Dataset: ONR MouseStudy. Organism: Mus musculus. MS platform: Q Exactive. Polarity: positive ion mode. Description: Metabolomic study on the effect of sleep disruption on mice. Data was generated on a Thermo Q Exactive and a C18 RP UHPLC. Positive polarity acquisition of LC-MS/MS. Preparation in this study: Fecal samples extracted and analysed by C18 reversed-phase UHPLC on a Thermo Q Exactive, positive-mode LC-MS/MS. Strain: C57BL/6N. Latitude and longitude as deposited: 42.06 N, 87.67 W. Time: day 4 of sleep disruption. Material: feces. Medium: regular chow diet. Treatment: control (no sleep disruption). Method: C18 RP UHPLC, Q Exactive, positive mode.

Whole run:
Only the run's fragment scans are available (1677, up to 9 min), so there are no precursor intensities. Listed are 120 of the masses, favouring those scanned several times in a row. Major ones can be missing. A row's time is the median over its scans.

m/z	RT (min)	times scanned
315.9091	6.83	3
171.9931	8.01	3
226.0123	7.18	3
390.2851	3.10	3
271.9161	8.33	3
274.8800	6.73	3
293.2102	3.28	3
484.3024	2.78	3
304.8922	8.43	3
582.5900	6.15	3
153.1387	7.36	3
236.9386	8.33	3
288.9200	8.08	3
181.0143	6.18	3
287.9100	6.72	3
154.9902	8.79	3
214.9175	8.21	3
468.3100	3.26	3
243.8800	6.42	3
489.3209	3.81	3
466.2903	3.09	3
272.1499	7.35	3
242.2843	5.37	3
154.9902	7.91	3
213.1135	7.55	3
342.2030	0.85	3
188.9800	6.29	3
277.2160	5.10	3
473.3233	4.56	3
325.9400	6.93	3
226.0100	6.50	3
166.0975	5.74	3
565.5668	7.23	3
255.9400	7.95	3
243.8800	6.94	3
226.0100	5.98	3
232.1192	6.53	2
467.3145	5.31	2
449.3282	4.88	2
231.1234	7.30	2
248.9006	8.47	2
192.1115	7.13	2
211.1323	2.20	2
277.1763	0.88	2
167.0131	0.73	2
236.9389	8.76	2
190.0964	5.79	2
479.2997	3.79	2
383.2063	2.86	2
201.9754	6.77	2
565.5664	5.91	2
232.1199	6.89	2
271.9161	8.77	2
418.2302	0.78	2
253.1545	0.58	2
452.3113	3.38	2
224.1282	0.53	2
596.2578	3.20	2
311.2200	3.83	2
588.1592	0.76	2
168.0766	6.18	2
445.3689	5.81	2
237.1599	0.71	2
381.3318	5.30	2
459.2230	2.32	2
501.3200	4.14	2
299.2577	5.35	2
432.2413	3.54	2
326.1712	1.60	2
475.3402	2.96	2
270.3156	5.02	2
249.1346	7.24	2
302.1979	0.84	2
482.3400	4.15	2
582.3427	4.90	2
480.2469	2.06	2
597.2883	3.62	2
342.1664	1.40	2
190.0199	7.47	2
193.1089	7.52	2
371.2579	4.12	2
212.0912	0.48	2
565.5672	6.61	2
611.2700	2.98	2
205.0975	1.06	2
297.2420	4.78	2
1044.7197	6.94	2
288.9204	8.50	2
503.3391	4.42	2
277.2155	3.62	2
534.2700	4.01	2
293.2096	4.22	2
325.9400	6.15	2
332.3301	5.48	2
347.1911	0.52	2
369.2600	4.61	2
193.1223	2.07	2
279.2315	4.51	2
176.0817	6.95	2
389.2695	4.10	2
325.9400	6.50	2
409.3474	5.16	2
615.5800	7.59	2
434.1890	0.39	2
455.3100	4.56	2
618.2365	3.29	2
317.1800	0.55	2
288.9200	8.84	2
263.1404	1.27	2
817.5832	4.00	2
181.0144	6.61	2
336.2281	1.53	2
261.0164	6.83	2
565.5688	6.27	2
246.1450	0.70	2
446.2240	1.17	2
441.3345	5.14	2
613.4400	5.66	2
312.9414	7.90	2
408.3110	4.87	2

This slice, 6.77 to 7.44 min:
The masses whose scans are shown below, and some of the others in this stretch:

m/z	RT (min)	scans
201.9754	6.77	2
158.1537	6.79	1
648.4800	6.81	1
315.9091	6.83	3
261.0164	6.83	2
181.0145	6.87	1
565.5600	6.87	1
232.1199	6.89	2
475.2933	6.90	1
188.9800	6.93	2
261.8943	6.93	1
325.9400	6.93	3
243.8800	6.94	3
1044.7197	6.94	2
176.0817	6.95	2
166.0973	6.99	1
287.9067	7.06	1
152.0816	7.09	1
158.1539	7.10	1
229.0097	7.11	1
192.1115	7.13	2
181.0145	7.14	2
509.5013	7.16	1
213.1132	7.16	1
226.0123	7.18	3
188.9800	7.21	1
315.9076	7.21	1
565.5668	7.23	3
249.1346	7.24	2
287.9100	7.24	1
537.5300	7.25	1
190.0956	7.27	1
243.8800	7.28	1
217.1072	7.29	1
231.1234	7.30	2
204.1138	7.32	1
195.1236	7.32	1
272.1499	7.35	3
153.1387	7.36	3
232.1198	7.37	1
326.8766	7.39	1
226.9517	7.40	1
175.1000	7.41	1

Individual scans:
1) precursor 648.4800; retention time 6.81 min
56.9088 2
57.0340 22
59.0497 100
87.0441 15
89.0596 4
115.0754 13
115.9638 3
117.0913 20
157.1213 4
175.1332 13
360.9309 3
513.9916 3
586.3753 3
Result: Ranked ion formulas (unconfirmed): C38H66NO7+ 0.23. Small ions: 87.0441 C4H7O2+, 59.0497 C3H7O+, 57.0340 C3H5O+.

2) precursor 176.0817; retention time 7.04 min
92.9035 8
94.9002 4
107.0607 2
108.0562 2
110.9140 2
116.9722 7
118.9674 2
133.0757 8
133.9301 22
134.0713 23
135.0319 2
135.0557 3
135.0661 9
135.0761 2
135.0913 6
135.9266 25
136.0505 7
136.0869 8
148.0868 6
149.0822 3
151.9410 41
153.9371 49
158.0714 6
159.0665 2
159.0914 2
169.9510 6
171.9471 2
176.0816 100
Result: Tentative composition C9H10N3O+.

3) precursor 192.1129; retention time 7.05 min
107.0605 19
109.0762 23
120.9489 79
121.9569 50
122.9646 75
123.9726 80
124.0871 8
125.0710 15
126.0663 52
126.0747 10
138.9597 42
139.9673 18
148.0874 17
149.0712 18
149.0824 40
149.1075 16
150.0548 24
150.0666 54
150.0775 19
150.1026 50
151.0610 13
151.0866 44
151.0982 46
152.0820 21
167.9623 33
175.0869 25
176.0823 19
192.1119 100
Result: Tentative composition C10H14N3O+. The call may need more than this one scan.

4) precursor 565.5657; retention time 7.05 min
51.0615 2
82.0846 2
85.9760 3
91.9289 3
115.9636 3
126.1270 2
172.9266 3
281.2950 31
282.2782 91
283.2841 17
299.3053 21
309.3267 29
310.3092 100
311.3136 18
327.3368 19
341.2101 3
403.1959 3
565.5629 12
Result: [M+H]+ of C36H72N2O2; probably N-[2-(hexadecanoylamino)ethyl]octadecanamide, CCCCCCCCCCCCCCCCCC(=O)NCCNC(=O)CCCCCCCCCCCCCCC or a near isomer. Likely class: Fatty Acyls.
Annotated peaks:
- 565.5629 precursor
- 327.3368 C20H43N2O+
- 310.3092 C20H40NO+
- 309.3267 C20H41N2+
- 299.3053 C18H39N2O+
- 282.2782 C18H36NO+
- 281.2950 C18H37N2+

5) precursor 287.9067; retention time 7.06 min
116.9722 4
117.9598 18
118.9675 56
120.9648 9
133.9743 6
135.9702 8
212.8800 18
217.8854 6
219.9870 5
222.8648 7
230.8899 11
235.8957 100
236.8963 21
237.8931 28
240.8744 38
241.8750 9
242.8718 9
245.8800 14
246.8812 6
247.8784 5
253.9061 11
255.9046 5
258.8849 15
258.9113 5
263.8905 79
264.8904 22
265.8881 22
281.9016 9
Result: Reads as inorganic or metal-containing ion.

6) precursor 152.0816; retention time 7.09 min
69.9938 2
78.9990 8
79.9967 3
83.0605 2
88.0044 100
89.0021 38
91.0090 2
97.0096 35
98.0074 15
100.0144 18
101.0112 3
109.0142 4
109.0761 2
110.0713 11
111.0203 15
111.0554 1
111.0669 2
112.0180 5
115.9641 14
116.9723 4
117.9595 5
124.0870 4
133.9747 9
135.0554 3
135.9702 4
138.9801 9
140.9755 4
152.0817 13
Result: Tentative composition C7H10N3O+. The call may need more than this one scan. Some main peaks are unassigned, so the spectrum may be mixed.

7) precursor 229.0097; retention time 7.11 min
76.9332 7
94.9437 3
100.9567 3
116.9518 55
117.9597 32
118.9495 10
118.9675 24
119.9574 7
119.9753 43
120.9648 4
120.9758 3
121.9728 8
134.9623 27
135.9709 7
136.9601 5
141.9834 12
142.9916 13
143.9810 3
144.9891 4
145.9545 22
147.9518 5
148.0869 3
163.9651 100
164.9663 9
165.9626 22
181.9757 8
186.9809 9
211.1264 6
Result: Reads as inorganic or metal-containing ion.

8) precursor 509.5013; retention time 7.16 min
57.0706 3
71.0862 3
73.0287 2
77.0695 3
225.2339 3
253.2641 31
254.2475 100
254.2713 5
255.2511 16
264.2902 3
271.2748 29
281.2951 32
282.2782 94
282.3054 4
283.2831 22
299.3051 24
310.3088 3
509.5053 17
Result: [M+H]+ of C32H64N2O2; probably N-[2-(tetradecanoylamino)ethyl]hexadecanamide, CCCCCCCCCCCCCCCC(=O)NCCNC(=O)CCCCCCCCCCCCC or a near isomer.
Annotated peaks:
- 509.5053 precursor
- 299.3051 C18H39N2O+
- 282.2782 C18H36NO+
- 281.2951 C18H37N2+
- 271.2748 C16H35N2O+
- 254.2475 C16H32NO+
- 253.2641 C16H33N2+

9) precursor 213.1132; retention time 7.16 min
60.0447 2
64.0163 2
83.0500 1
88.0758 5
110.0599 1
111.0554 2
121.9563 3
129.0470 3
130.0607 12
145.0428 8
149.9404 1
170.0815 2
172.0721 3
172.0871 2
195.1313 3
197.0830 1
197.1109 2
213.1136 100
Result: Small ions: 88.0758 C4H10NO+, 83.0500 C5H7O+, 60.0447 C2H6NO+.

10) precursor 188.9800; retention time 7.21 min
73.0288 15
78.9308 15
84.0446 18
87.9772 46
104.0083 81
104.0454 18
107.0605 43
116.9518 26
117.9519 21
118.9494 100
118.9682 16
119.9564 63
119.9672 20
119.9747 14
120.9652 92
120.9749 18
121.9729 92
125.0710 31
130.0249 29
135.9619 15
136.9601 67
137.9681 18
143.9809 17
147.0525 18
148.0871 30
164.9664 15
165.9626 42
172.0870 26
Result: Reads as inorganic or metal-containing ion. This scan alone may not settle the call.

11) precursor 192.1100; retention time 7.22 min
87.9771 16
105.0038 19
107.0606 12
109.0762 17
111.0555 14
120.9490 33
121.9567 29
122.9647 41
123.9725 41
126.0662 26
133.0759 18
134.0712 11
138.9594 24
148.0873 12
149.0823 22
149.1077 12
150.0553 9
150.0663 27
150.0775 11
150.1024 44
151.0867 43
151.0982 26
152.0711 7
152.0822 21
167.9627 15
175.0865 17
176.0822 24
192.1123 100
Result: Small ions: 111.0555 C5H7N2O+, 109.0762 C6H9N2+.

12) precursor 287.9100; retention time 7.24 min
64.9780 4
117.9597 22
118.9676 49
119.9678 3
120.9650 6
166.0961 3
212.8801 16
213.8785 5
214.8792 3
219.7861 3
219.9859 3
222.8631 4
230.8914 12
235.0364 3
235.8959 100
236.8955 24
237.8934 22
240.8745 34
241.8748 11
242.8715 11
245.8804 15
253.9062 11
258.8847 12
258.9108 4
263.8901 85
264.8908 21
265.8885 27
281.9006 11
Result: Reads as inorganic or metal-containing ion.

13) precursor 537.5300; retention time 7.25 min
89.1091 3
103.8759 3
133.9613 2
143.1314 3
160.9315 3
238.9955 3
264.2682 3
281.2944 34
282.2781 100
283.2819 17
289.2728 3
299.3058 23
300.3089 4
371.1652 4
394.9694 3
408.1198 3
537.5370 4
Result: [M+H]+ of C34H68N2O2; a weak lead is N-[2-(hexadecanoylamino)ethyl]hexadecanamide, CCCCCCCCCCCCCCCC(=O)NCCNC(=O)CCCCCCCCCCCCCCC or something close to it. Likely class: Fatty Acyls.
Annotated peaks:
- 537.5370 precursor
- 299.3058 C18H39N2O+
- 282.2781 C18H36NO+
- 281.2944 C18H37N2+

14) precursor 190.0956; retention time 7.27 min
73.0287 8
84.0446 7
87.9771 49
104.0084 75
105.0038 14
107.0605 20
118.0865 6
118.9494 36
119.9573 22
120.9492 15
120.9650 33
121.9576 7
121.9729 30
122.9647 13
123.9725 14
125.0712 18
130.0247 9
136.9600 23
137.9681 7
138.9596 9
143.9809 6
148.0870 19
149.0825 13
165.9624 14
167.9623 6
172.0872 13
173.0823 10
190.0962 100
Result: Small ions: 118.0865 C5H12NO2+, 84.0446 C4H6NO+.

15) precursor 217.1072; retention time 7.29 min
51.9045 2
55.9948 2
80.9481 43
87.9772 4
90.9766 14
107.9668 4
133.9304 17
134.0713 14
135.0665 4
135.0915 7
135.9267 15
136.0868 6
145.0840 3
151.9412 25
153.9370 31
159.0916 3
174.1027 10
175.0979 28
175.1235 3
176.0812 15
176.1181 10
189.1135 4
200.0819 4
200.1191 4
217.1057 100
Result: Losses from the precursor: C2H2O to 175.0979, HNCO to 174.1027. Small ions: 159.0916 C10H11N2+, 135.0915 C8H11N2+.

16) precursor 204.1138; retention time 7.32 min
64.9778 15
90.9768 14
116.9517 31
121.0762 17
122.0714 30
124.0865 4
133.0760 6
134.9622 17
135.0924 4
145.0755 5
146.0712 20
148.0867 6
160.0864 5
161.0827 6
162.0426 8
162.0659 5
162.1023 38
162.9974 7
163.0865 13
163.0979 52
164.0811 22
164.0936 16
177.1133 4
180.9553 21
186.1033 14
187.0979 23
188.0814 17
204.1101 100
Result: Losses from the precursor: H2O to 186.1033, C2H2O to 162.1023, C3H6 to 162.0659. Small ions: 133.0760 C8H9N2+, 124.0865 C6H10N3+.

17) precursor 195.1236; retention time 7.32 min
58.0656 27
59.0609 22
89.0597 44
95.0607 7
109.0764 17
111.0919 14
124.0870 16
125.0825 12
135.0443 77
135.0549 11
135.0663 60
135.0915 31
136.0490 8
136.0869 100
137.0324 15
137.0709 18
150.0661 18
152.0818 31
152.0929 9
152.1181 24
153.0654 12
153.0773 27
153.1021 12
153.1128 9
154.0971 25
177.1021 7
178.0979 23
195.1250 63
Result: Tentative composition C9H15N4O+. This scan alone may not settle the call.
Annotated peaks:
- 195.1250 precursor
- 178.0979 C9H12N3O+ (NH3 lost)
- 154.0971 C7H12N3O+ (C2H3N lost)
- 153.1128 C7H13N4+ (C2H2O lost)
- 153.1021 C8H13N2O+ (CH2N2 lost)
- 153.0773 C6H9N4O+ (C3H6 lost)
- 152.1181 C8H14N3+ (HNCO lost)
- 152.0818 C7H10N3O+ (C2H5N lost)
- 150.0661 C7H8N3O+ (C2H7N lost)
- 137.0709 C7H9N2O+ (C2H6N2 lost)
- 136.0869 C7H10N3+ (C2H5NO lost)
- 135.0915 C8H11N2+ (CH4N2O lost)
- 135.0663 C6H7N4+ (C3H8O lost)
- 135.0549 C7H7N2O+ (C2H8N2 lost)
- 125.0825 C5H9N4+ (C4H6O lost)
- 124.0870 C6H10N3+ (C3H5NO lost)
- 111.0919 C6H11N2+ (C3H4N2O lost)
- 109.0764 C6H9N2+ (C3H6N2O lost)
- 95.0607 C5H7N2+
- 59.0609 C2H7N2+
- 58.0656 C3H8N+

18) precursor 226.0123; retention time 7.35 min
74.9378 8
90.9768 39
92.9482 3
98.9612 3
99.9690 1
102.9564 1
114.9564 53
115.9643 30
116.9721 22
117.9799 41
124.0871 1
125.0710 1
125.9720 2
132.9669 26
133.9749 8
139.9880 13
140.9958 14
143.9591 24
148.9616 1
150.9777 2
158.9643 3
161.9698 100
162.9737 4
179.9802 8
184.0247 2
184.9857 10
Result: Reads as inorganic or metal-containing ion.

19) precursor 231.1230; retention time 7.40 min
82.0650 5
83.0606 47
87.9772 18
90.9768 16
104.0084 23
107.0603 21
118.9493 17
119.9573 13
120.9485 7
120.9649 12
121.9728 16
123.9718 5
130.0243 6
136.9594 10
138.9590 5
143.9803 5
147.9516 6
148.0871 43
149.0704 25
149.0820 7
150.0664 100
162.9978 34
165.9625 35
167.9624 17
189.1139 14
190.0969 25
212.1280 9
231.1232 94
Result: Tentative composition C12H15N4O+. The call may need more than this one scan.
Annotated peaks:
- 231.1232 precursor
- 190.0969 C10H12N3O+ (C2H3N lost)
- 189.1139 C10H13N4+ (C2H2O lost)
- 150.0664 C7H8N3O+ (C5H7N lost)
- 149.0820 C7H9N4+ (C5H6O lost)
- 149.0704 C8H9N2O+ (C4H6N2 lost)
- 148.0871 C8H10N3+ (C4H5NO lost)
- 107.0603 C6H7N2+
- 83.0606 C4H7N2+
- 82.0650 C5H8N+

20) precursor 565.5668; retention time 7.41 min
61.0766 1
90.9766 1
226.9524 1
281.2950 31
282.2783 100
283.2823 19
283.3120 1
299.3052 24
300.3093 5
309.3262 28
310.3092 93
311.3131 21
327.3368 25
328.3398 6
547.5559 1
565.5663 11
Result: [M+H]+ of C36H72N2O2; probably N-[2-(hexadecanoylamino)ethyl]octadecanamide, CCCCCCCCCCCCCCCCCC(=O)NCCNC(=O)CCCCCCCCCCCCCCC or a near isomer.
Annotated peaks:
- 565.5663 precursor
- 327.3368 C20H43N2O+
- 310.3092 C20H40NO+
- 309.3262 C20H41N2+
- 299.3052 C18H39N2O+
- 282.2783 C18H36NO+
- 281.2950 C18H37N2+

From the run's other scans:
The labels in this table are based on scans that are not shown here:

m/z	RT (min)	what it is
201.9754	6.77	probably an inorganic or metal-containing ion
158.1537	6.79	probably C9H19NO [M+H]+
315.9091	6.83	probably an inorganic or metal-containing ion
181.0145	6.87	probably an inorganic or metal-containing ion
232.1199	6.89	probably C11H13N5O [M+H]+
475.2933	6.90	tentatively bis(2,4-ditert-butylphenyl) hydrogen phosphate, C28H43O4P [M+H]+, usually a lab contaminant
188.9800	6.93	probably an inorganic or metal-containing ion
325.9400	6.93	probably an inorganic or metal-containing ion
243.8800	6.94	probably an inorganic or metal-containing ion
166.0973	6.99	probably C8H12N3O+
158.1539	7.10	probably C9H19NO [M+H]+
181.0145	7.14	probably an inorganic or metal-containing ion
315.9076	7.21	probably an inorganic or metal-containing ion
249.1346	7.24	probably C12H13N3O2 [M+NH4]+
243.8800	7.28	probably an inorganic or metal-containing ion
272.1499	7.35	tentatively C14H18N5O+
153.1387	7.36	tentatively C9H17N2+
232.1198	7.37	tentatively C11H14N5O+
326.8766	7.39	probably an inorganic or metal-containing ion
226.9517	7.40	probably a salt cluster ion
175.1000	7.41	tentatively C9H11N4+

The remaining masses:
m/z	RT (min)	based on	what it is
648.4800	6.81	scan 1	no label
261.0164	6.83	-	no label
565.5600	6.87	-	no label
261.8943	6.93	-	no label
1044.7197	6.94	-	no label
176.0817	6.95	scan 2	tentatively C9H10N3O+
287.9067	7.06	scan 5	probably an inorganic or metal-containing ion
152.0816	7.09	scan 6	tentatively C7H10N3O+ (the spectrum may be mixed)
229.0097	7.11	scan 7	probably an inorganic or metal-containing ion
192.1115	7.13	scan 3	tentatively C10H14N3O+
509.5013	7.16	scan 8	likely N-[2-(tetradecanoylamino)ethyl]hexadecanamide or an isomer, C32H64N2O2 [M+H]+, usually a lab contaminant
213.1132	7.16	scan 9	no label
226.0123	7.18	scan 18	probably an inorganic or metal-containing ion
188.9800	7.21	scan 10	probably an inorganic or metal-containing ion
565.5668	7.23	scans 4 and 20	likely N-[2-(hexadecanoylamino)ethyl]octadecanamide or an isomer, C36H72N2O2 [M+H]+, usually a lab contaminant
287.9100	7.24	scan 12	probably an inorganic or metal-containing ion
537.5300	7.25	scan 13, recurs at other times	tentatively N-[2-(hexadecanoylamino)ethyl]hexadecanamide or an isomer, C34H68N2O2 [M+H]+, usually a lab contaminant (perhaps background, or a peak's tail)
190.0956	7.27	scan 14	no label
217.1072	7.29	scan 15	no label
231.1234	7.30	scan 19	tentatively C12H15N4O+
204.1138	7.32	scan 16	no label
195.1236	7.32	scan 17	tentatively C9H15N4O+